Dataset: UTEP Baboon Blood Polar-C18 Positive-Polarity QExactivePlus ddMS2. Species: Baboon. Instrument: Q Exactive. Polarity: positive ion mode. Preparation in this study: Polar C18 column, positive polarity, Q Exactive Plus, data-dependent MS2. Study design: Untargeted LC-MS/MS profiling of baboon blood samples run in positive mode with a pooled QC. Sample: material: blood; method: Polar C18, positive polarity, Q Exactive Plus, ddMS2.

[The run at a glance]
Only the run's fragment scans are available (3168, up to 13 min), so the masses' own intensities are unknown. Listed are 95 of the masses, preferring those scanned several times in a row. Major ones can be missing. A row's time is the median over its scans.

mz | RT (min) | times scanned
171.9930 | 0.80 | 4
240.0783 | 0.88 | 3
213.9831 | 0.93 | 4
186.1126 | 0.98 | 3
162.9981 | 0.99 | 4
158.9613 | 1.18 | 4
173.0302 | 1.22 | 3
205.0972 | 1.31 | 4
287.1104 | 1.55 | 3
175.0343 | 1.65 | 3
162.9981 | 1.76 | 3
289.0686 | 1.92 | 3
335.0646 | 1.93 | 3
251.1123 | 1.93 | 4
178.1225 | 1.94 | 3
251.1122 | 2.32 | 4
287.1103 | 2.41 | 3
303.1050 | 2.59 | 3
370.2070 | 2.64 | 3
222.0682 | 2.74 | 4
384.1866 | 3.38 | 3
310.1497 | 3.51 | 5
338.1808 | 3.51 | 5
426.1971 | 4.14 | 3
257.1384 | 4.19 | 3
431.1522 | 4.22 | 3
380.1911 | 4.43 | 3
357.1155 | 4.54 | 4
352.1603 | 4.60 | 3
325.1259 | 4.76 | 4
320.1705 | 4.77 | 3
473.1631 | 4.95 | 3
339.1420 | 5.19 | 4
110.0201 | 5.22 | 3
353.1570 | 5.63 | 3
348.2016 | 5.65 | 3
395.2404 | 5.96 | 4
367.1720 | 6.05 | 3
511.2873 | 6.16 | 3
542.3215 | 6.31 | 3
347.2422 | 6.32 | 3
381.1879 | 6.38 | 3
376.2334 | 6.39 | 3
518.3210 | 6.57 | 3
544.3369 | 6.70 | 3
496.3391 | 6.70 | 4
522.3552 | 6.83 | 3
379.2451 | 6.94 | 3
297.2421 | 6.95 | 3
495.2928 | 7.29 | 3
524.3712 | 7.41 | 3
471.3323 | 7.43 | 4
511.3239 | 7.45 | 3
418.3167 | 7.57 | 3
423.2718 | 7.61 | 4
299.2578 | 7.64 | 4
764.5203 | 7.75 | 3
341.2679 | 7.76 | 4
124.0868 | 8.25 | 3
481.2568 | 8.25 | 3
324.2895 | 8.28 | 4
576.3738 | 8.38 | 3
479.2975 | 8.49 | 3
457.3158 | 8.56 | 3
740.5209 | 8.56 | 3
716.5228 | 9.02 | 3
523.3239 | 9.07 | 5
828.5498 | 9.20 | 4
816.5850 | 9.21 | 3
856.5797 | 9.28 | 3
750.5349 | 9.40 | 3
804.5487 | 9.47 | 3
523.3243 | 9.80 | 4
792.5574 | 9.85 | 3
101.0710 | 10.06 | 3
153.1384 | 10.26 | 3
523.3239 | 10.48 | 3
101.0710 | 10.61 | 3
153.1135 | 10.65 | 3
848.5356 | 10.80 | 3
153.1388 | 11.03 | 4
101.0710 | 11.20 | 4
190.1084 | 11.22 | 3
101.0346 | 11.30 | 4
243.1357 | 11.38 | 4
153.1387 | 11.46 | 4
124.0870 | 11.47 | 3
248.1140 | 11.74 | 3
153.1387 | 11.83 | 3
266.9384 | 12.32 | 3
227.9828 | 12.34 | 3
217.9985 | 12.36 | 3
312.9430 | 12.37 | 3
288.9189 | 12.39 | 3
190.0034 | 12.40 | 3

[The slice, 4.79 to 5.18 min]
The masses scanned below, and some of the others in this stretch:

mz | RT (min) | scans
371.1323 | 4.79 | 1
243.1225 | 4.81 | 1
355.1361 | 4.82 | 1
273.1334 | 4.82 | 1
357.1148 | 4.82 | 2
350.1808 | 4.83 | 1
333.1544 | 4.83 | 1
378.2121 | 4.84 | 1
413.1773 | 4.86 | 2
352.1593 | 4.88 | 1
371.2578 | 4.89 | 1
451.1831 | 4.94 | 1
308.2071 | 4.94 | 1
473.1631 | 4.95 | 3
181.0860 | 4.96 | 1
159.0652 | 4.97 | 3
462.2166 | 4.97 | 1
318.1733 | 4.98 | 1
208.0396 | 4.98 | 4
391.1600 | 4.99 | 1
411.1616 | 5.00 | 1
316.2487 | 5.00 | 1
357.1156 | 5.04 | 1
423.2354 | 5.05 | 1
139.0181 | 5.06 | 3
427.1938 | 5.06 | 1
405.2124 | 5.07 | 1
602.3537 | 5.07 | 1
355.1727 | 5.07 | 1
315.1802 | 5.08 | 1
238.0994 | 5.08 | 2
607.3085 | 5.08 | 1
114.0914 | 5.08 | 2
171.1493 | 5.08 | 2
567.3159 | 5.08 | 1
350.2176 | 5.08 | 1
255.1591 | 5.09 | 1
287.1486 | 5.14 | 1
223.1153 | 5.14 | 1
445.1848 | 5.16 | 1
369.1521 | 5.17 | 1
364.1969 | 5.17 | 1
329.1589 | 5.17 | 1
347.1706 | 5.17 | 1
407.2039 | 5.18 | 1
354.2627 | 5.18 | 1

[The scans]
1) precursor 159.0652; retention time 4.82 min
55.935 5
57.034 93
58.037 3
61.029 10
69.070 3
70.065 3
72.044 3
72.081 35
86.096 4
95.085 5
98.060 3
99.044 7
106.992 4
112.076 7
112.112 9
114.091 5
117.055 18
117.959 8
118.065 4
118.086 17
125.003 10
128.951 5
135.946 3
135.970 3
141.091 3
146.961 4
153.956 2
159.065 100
Composition C7H11O4+; not identified further. Confidence 0.98.
Annotated peaks:
  57.034 = C3H5O+
  61.029 = C2H5O2+ loss of C5H6O2
  99.044 = C5H7O2+ loss of C2H4O2
  117.055 = C5H9O3+ loss of C2H2O
  159.065 = C7H11O4+ precursor
Structure candidates, most likely first:
  0.14 2-acetyloxyprop-1-enyl acetate, CC(=O)OC=C(C)OC(C)=O as [M+H]+
  0.13 [(E)-3-acetyloxyprop-2-enyl] acetate, CC(=O)OC=CCOC(C)=O as [M+H]+
  0.05 Glyceryl diacetate, CC(=O)OCC(CO)OC(C)=O as [M+H-H2O]+
  0.68 something else

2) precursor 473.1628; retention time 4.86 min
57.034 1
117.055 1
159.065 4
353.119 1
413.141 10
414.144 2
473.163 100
Tentatively CC(=O)OCC(COC(C)=O)OCC(COC(COC(C)=O)COC(C)=O)OC(C)=O or a related isomer (C19H30O12, [M+Na]+). Confidence 0.51. Class: Carboxylic acids and derivatives.
Annotated peaks:
  57.034 = C3H5O+
  117.055 = C5H9O3+
  159.065 = C7H11O4+
  413.141 = C17H26NaO10+ loss of C2H4O2
  473.163 = C19H30NaO12+ precursor
Structure candidates for C19H30O12 [M+Na]+, most likely first:
  0.23 CC(=O)OCC(COC(C)=O)OCC(COC(COC(C)=O)COC(C)=O)OC(C)=O
  0.12 CC(=O)OCC(COCC(COC(C)=O)OC(COC(C)=O)COC(C)=O)OC(C)=O
  0.03 CC(=O)OCC(COCC(COCC(COC(C)=O)OC(C)=O)OC(C)=O)OC(C)=O (in silico)
  0.03 CC(=O)OCC(COCC(COC(C)=O)OC(C)=O)OCC(COC(C)=O)OC(C)=O (in silico)
  0.59 something else

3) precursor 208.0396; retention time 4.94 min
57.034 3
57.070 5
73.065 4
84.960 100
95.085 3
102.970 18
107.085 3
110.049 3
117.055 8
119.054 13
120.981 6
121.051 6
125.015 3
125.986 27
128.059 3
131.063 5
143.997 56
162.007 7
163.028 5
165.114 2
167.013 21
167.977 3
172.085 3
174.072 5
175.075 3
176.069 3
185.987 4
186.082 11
Likely calcium adduct ion: CaC7H10N3O2+. Confidence 0.63.

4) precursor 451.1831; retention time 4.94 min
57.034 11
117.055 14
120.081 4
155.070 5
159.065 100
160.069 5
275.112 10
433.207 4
C19H31O12+; most likely C19H30O12 as [M+H]+. No structure assigned. Confidence 0.89. Class: Carboxylic acids and derivatives.
Annotated peaks:
  57.034 = C3H5O+
  117.055 = C5H9O3+
  155.070 = C8H11O3+
  159.065 = C7H11O4+
  275.112 = C12H19O7+
Structure candidates for C19H30O12 [M+H]+, most likely first:
  0.13 CC(=O)OCC(COC(C)=O)OCC(COC(COC(C)=O)COC(C)=O)OC(C)=O
  0.87 something else

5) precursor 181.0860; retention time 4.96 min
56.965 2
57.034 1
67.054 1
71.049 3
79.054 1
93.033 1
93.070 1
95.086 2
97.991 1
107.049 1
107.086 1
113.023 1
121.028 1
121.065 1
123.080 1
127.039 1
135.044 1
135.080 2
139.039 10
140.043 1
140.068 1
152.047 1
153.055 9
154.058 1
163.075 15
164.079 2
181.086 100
Composition C10H13O3+; not identified further. Confidence 1.00.
Annotated peaks:
  57.034 = C3H5O+
  67.054 = C5H7+
  71.049 = C4H7O+
  79.054 = C6H7+
  93.033 = C6H5O+ loss of C4H8O2
  93.070 = C7H9+ loss of C3H4O3
  95.086 = C7H11+ loss of C3H2O3
  107.049 = C7H7O+ loss of C3H6O2
  107.086 = C8H11+ loss of C2H2O3
  113.023 = C5H5O3+ loss of C5H8
  121.028 = C7H5O2+ loss of C3H8O
  121.065 = C8H9O+ loss of C2H4O2
  123.080 = C8H11O+ loss of C2H2O2
  135.044 = C8H7O2+ loss of C2H6O
  135.080 = C9H11O+ loss of CH2O2
  139.039 = C7H7O3+ loss of C3H6
  153.055 = C8H9O3+ loss of C2H4
  163.075 = C10H11O2+ loss of H2O
  181.086 = C10H13O3+ precursor

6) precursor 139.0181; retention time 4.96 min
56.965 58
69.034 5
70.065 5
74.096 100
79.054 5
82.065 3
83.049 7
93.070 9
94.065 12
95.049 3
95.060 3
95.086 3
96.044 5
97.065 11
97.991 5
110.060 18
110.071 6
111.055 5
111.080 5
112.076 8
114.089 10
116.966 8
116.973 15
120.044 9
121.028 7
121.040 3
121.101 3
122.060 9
No confident formula. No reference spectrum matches.

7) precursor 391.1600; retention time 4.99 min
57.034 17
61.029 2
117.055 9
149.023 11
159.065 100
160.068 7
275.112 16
Ion C17H27O10+; neutral C17H26O10, RDBE 5; structure open.
Annotated peaks:
  57.034 = C3H5O+
  117.055 = C5H9O3+
  149.023 = C8H5O3+
  159.065 = C7H11O4+
  275.112 = C12H19O7+

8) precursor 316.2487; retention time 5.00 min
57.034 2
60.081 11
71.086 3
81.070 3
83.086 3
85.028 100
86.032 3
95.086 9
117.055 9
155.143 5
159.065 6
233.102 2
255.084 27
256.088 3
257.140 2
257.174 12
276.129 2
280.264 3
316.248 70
CAR 10:0, C17H33NO4, [M+H]+; acylcarnitine by its class-specific fragments.
Annotated peaks:
  60.081 = C3H10N+
  85.028 = C4H5O2+
  95.086 = C7H11+
  117.055 = C5H9O3+
  155.143 = C10H19O+
  159.065 = C7H11O4+
  257.174 = C14H25O4+ loss of C3H9N
  316.248 = C17H34NO4+ precursor

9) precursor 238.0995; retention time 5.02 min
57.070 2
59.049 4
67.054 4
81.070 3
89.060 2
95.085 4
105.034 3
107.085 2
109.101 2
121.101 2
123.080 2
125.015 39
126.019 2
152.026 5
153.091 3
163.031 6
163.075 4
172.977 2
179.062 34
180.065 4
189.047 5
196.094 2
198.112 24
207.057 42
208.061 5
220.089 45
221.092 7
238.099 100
Likely Ketamine, CNC1(c2ccccc2Cl)CCCCC1=O (C13H16ClNO, [M+H]+). Confidence 0.83. Class: Benzene and substituted derivatives.
Annotated peaks:
  59.049 = C3H7O+
  67.054 = C5H7+
  81.070 = C6H9+
  95.085 = C7H11+
  105.034 = C7H5O+
  107.085 = C8H11+
  109.101 = C8H13+
  121.101 = C9H13+
  123.080 = C8H11O+
  125.015 = C7H6Cl+ chlorobenzyl
  152.026 = C8H7ClN+ loss of C5H10O
  163.031 = C10H8Cl+ loss of C3H9NO
  179.062 = C11H12Cl+ loss of C2H5NO
  189.047 = C12H10Cl+
  207.057 = C12H12ClO+ loss of CH5N
  220.089 = C13H15ClN+ loss of H2O
  238.099 = C13H17ClNO+ precursor
Structure candidates for C13H16ClNO [M+H]+, most likely first:
  0.83 Ketamine, CNC1(c2ccccc2Cl)CCCCC1=O
  0.05 1-(2-Chloro-N-methylbenzimidoyl)cyclopentanol, CN=C(c1ccccc1Cl)C1(O)CCCC1
  0.04 1-(2-chlorophenyl)-2-methyliminocyclohexan-1-ol, CN=C1CCCCC1(O)c1ccccc1Cl
  0.08 something else

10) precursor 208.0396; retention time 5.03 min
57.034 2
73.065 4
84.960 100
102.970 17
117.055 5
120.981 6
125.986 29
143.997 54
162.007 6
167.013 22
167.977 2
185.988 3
Likely calcium adduct ion: CaC7H10N3O2+. Confidence 0.63.

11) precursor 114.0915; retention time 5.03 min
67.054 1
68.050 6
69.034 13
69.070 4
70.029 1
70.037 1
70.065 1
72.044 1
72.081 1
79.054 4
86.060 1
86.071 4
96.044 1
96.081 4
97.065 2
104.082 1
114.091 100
[M+H]+ of C6H11NO; best candidate, uncertain: Caprolactam, OC1=NCCCCC1. Confidence 0.60.
Annotated peaks:
  67.054 = C5H7+ loss of CH5NO
  68.050 = C4H6N+ loss of C2H6O
  69.034 = C4H5O+ loss of C2H7N
  69.070 = C5H9+ loss of CH3NO
  70.029 = C3H4NO+ loss of C3H8
  70.065 = C4H8N+ loss of C2H4O
  72.044 = C3H6NO+ loss of C3H6
  72.081 = C4H10N+ loss of C2H2O
  79.054 = C6H7+ loss of H2O + NH3
  86.060 = C4H8NO+ loss of C2H4
  96.081 = C6H10N+ loss of H2O
  97.065 = C6H9O+ loss of NH3
  114.091 = C6H12NO+ precursor
Structure candidates, most likely first:
  0.60 Caprolactam, OC1=NCCCCC1 as [M+H]+
  0.08 Aminocaproic acid, NCCCCCC(=O)O as [M+H-H2O]+
  0.32 something else

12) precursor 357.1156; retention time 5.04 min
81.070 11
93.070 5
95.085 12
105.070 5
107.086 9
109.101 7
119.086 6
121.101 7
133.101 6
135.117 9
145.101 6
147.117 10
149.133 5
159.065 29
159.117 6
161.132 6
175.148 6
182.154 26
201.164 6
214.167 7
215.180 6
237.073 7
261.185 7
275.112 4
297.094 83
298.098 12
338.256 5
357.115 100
Tentative composition C14H22NaO9+. Confidence 0.53.
Annotated peaks:
  81.070 = C6H9+
  93.070 = C7H9+
  95.085 = C7H11+
  105.070 = C8H9+
  107.086 = C8H11+
  109.101 = C8H13+
  119.086 = C9H11+
  121.101 = C9H13+
  133.101 = C10H13+
  135.117 = C10H15+
  145.101 = C11H13+
  147.117 = C11H15+
  149.133 = C11H17+
  159.065 = C7H11O4+
  159.117 = C12H15+
  161.132 = C12H17+
  237.073 = C10H14NaO5+
  275.112 = C12H19O7+ loss of C2H3NaO2
  297.094 = C12H18NaO7+ loss of C2H4O2
  357.115 = C14H22NaO9+ precursor

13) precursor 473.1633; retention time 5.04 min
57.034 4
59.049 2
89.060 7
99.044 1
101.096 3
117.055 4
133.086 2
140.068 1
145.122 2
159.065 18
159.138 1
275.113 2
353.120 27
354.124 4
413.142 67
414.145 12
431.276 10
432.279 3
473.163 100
Tentatively CC(=O)OCC(COC(C)=O)OCC(COC(COC(C)=O)COC(C)=O)OC(C)=O or a related isomer (C19H30O12, [M+Na]+). Confidence 0.50. Class: Carboxylic acids and derivatives.
Annotated peaks:
  57.034 = C3H5O+
  89.060 = C4H9O2+
  117.055 = C5H9O3+
  159.065 = C7H11O4+
  353.120 = C15H22NaO8+
  413.142 = C17H26NaO10+ loss of C2H4O2
  473.163 = C19H30NaO12+ precursor
Structure candidates for C19H30O12 [M+Na]+, most likely first:
  0.22 CC(=O)OCC(COC(C)=O)OCC(COC(COC(C)=O)COC(C)=O)OC(C)=O
  0.12 CC(=O)OCC(COCC(COC(C)=O)OC(COC(C)=O)COC(C)=O)OC(C)=O
  0.03 CC(=O)OCC(COCC(COCC(COC(C)=O)OC(C)=O)OC(C)=O)OC(C)=O (in silico)
  0.03 CC(=O)OCC(COCC(COC(C)=O)OC(C)=O)OCC(COC(C)=O)OC(C)=O (in silico)
  0.60 something else

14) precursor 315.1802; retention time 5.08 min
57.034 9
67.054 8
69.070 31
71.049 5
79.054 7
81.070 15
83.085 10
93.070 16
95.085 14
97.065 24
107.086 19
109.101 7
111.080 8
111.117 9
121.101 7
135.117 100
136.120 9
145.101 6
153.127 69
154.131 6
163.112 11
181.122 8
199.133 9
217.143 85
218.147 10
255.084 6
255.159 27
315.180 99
Composition C16H27O6+; not identified further. Confidence 0.97.
Annotated peaks:
  57.034 = C3H5O+
  67.054 = C5H7+
  69.070 = C5H9+
  71.049 = C4H7O+
  79.054 = C6H7+
  81.070 = C6H9+
  83.085 = C6H11+
  93.070 = C7H9+
  95.085 = C7H11+
  97.065 = C6H9O+
  107.086 = C8H11+
  109.101 = C8H13+
  111.080 = C7H11O+
  111.117 = C8H15+
  121.101 = C9H13+
  135.117 = C10H15+
  145.101 = C11H13+
  153.127 = C10H17O+
  163.112 = C11H15O+
  181.122 = C11H17O2+
  199.133 = C11H19O3+
  217.143 = C11H21O4+ loss of C5H6O2
  255.159 = C14H23O4+ loss of C2H4O2
  315.180 = C16H27O6+ precursor

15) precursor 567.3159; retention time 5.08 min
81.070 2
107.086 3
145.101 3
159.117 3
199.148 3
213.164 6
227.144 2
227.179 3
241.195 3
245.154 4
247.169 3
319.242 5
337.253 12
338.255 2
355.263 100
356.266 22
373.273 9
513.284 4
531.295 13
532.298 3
Cholic acid glucuronide, C30H48O11, [M+H-H2O]+, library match (level 2). SMILES CC(CCC(=O)O)C1CCC2C3C(O)CC4CC(OC5OC(C(=O)O)C(O)C(O)C5O)CCC4(C)C3CC(O)C12C Regioisomers cannot be ruled out by MS2. Compound class: Steroids and steroid derivatives.
Annotated peaks:
  107.086 = C8H11+
  145.101 = C11H13+
  159.117 = C12H15+
  199.148 = C15H19+
  213.164 = C16H21+
  227.179 = C17H23+
  241.195 = C18H25+
  245.154 = C16H21O2+
  247.169 = C16H23O2+
  337.253 = C24H33O+
  355.263 = C24H35O2+
  373.273 = C24H37O3+
  513.284 = C30H41O7+ loss of 3 H2O
  531.295 = C30H43O8+ loss of 2 H2O

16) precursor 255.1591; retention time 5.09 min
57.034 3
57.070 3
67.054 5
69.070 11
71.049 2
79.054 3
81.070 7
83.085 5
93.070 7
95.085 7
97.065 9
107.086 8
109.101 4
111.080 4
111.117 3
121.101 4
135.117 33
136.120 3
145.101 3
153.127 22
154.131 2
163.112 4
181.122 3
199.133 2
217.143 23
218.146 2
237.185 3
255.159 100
Composition C14H23O4+; not identified further. Confidence 0.93.
Annotated peaks:
  57.034 = C3H5O+
  57.070 = C4H9+
  67.054 = C5H7+
  69.070 = C5H9+
  71.049 = C4H7O+
  79.054 = C6H7+
  81.070 = C6H9+
  83.085 = C6H11+
  93.070 = C7H9+
  95.085 = C7H11+
  97.065 = C6H9O+
  107.086 = C8H11+
  109.101 = C8H13+
  111.080 = C7H11O+
  111.117 = C8H15+
  121.101 = C9H13+
  135.117 = C10H15+
  145.101 = C11H13+
  153.127 = C10H17O+
  163.112 = C11H15O+ loss of C3H8O3
  181.122 = C11H17O2+ loss of C3H6O2
  199.133 = C11H19O3+ loss of C3H4O
  217.143 = C11H21O4+ loss of C3H2
  255.159 = C14H23O4+ precursor

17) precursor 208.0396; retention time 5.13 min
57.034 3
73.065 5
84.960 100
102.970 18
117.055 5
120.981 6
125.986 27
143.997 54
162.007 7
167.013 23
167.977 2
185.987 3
Likely calcium adduct ion: CaC7H10N3O2+. Confidence 0.63.

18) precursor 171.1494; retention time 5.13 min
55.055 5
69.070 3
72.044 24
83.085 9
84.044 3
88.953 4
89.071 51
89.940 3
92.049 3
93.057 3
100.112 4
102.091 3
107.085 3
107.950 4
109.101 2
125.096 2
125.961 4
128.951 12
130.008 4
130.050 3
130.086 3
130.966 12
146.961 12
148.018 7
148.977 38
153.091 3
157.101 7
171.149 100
C9H19N2O+; most likely C9H18N2O as [M+H]+. No structure assigned.

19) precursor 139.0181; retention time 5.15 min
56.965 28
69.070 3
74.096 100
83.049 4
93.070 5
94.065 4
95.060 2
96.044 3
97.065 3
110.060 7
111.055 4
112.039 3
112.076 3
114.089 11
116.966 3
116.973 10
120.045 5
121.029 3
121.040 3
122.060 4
No confident formula. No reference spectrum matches.

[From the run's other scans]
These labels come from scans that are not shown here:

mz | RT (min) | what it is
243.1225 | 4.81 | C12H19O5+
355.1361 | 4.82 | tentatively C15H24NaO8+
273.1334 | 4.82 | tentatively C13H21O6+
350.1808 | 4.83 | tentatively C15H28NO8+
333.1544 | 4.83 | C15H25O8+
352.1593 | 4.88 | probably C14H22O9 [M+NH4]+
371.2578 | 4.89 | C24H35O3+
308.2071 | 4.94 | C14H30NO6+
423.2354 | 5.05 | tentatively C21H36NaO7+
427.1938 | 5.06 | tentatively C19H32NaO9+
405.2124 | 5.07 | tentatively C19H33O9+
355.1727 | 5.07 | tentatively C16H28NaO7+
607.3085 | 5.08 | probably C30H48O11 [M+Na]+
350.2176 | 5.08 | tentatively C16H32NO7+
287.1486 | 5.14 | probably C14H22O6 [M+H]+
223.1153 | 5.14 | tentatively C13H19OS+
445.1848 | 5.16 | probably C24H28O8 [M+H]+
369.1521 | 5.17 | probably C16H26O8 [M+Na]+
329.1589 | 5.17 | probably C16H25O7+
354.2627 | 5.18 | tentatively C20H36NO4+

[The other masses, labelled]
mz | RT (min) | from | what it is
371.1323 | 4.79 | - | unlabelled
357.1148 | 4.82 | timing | probably [M+Na]+ of the molecule that gives 352.1593 (C14H22O9)
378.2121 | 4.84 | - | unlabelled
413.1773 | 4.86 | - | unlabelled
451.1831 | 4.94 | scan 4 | probably C19H30O12 [M+H]+
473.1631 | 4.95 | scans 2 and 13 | tentatively CC(=O)OCC(COC(C)=O)OCC(COC(COC(C)=O)COC(C)=O)OC(C)=O or an isomer, C19H30O12 [M+Na]+, usually a lab contaminant
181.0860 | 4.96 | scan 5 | C10H13O3+
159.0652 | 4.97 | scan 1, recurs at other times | C7H11O4+ (perhaps background, or a peak's tail)
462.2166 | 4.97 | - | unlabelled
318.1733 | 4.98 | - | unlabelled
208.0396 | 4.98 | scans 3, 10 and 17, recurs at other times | probably a calcium adduct ion (perhaps background, or a peak's tail)
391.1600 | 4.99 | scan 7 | C17H27O10+
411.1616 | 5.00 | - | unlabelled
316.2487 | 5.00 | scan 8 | CAR 10:0, C17H33NO4 [M+H]+
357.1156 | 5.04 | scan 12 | tentatively C14H22NaO9+
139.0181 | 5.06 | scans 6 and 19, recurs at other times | unlabelled (perhaps background, or a peak's tail)
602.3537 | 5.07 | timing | probably [M+NH4]+ of the molecule that gives 607.3085 (C30H48O11)
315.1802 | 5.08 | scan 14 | C16H27O6+
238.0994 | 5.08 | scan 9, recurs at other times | likely Ketamine, C13H16ClNO [M+H]+ (perhaps background, or a peak's tail)
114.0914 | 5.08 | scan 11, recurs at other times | tentatively Caprolactam, C6H11NO [M+H]+, usually a lab contaminant (perhaps background, or a peak's tail)
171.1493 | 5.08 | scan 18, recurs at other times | probably C9H18N2O [M+H]+ (perhaps background, or a peak's tail)
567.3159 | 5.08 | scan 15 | putatively Cholic acid glucuronide or an isomer, C30H48O11 [M+H-H2O]+
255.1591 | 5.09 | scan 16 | C14H23O4+
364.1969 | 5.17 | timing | probably [M+NH4]+ of the molecule that gives 369.1521 (C16H26O8)
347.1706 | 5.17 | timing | probably [M+H]+ of the molecule that gives 369.1521 (C16H26O8)
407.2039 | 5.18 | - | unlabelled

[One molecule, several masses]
- At 4.88 min, 2 masses probably come from one molecule, C14H22O9: 352.1593 [M+NH4]+ and 357.1148 [M+Na]+.
- At 5.08 min, 2 masses probably come from one molecule, C30H48O11: 607.3085 [M+Na]+ and 602.3537 [M+NH4]+.
- At 5.17 min, 3 masses probably come from one molecule, C16H26O8: 369.1521 [M+Na]+, 347.1706 [M+H]+ and 364.1969 [M+NH4]+.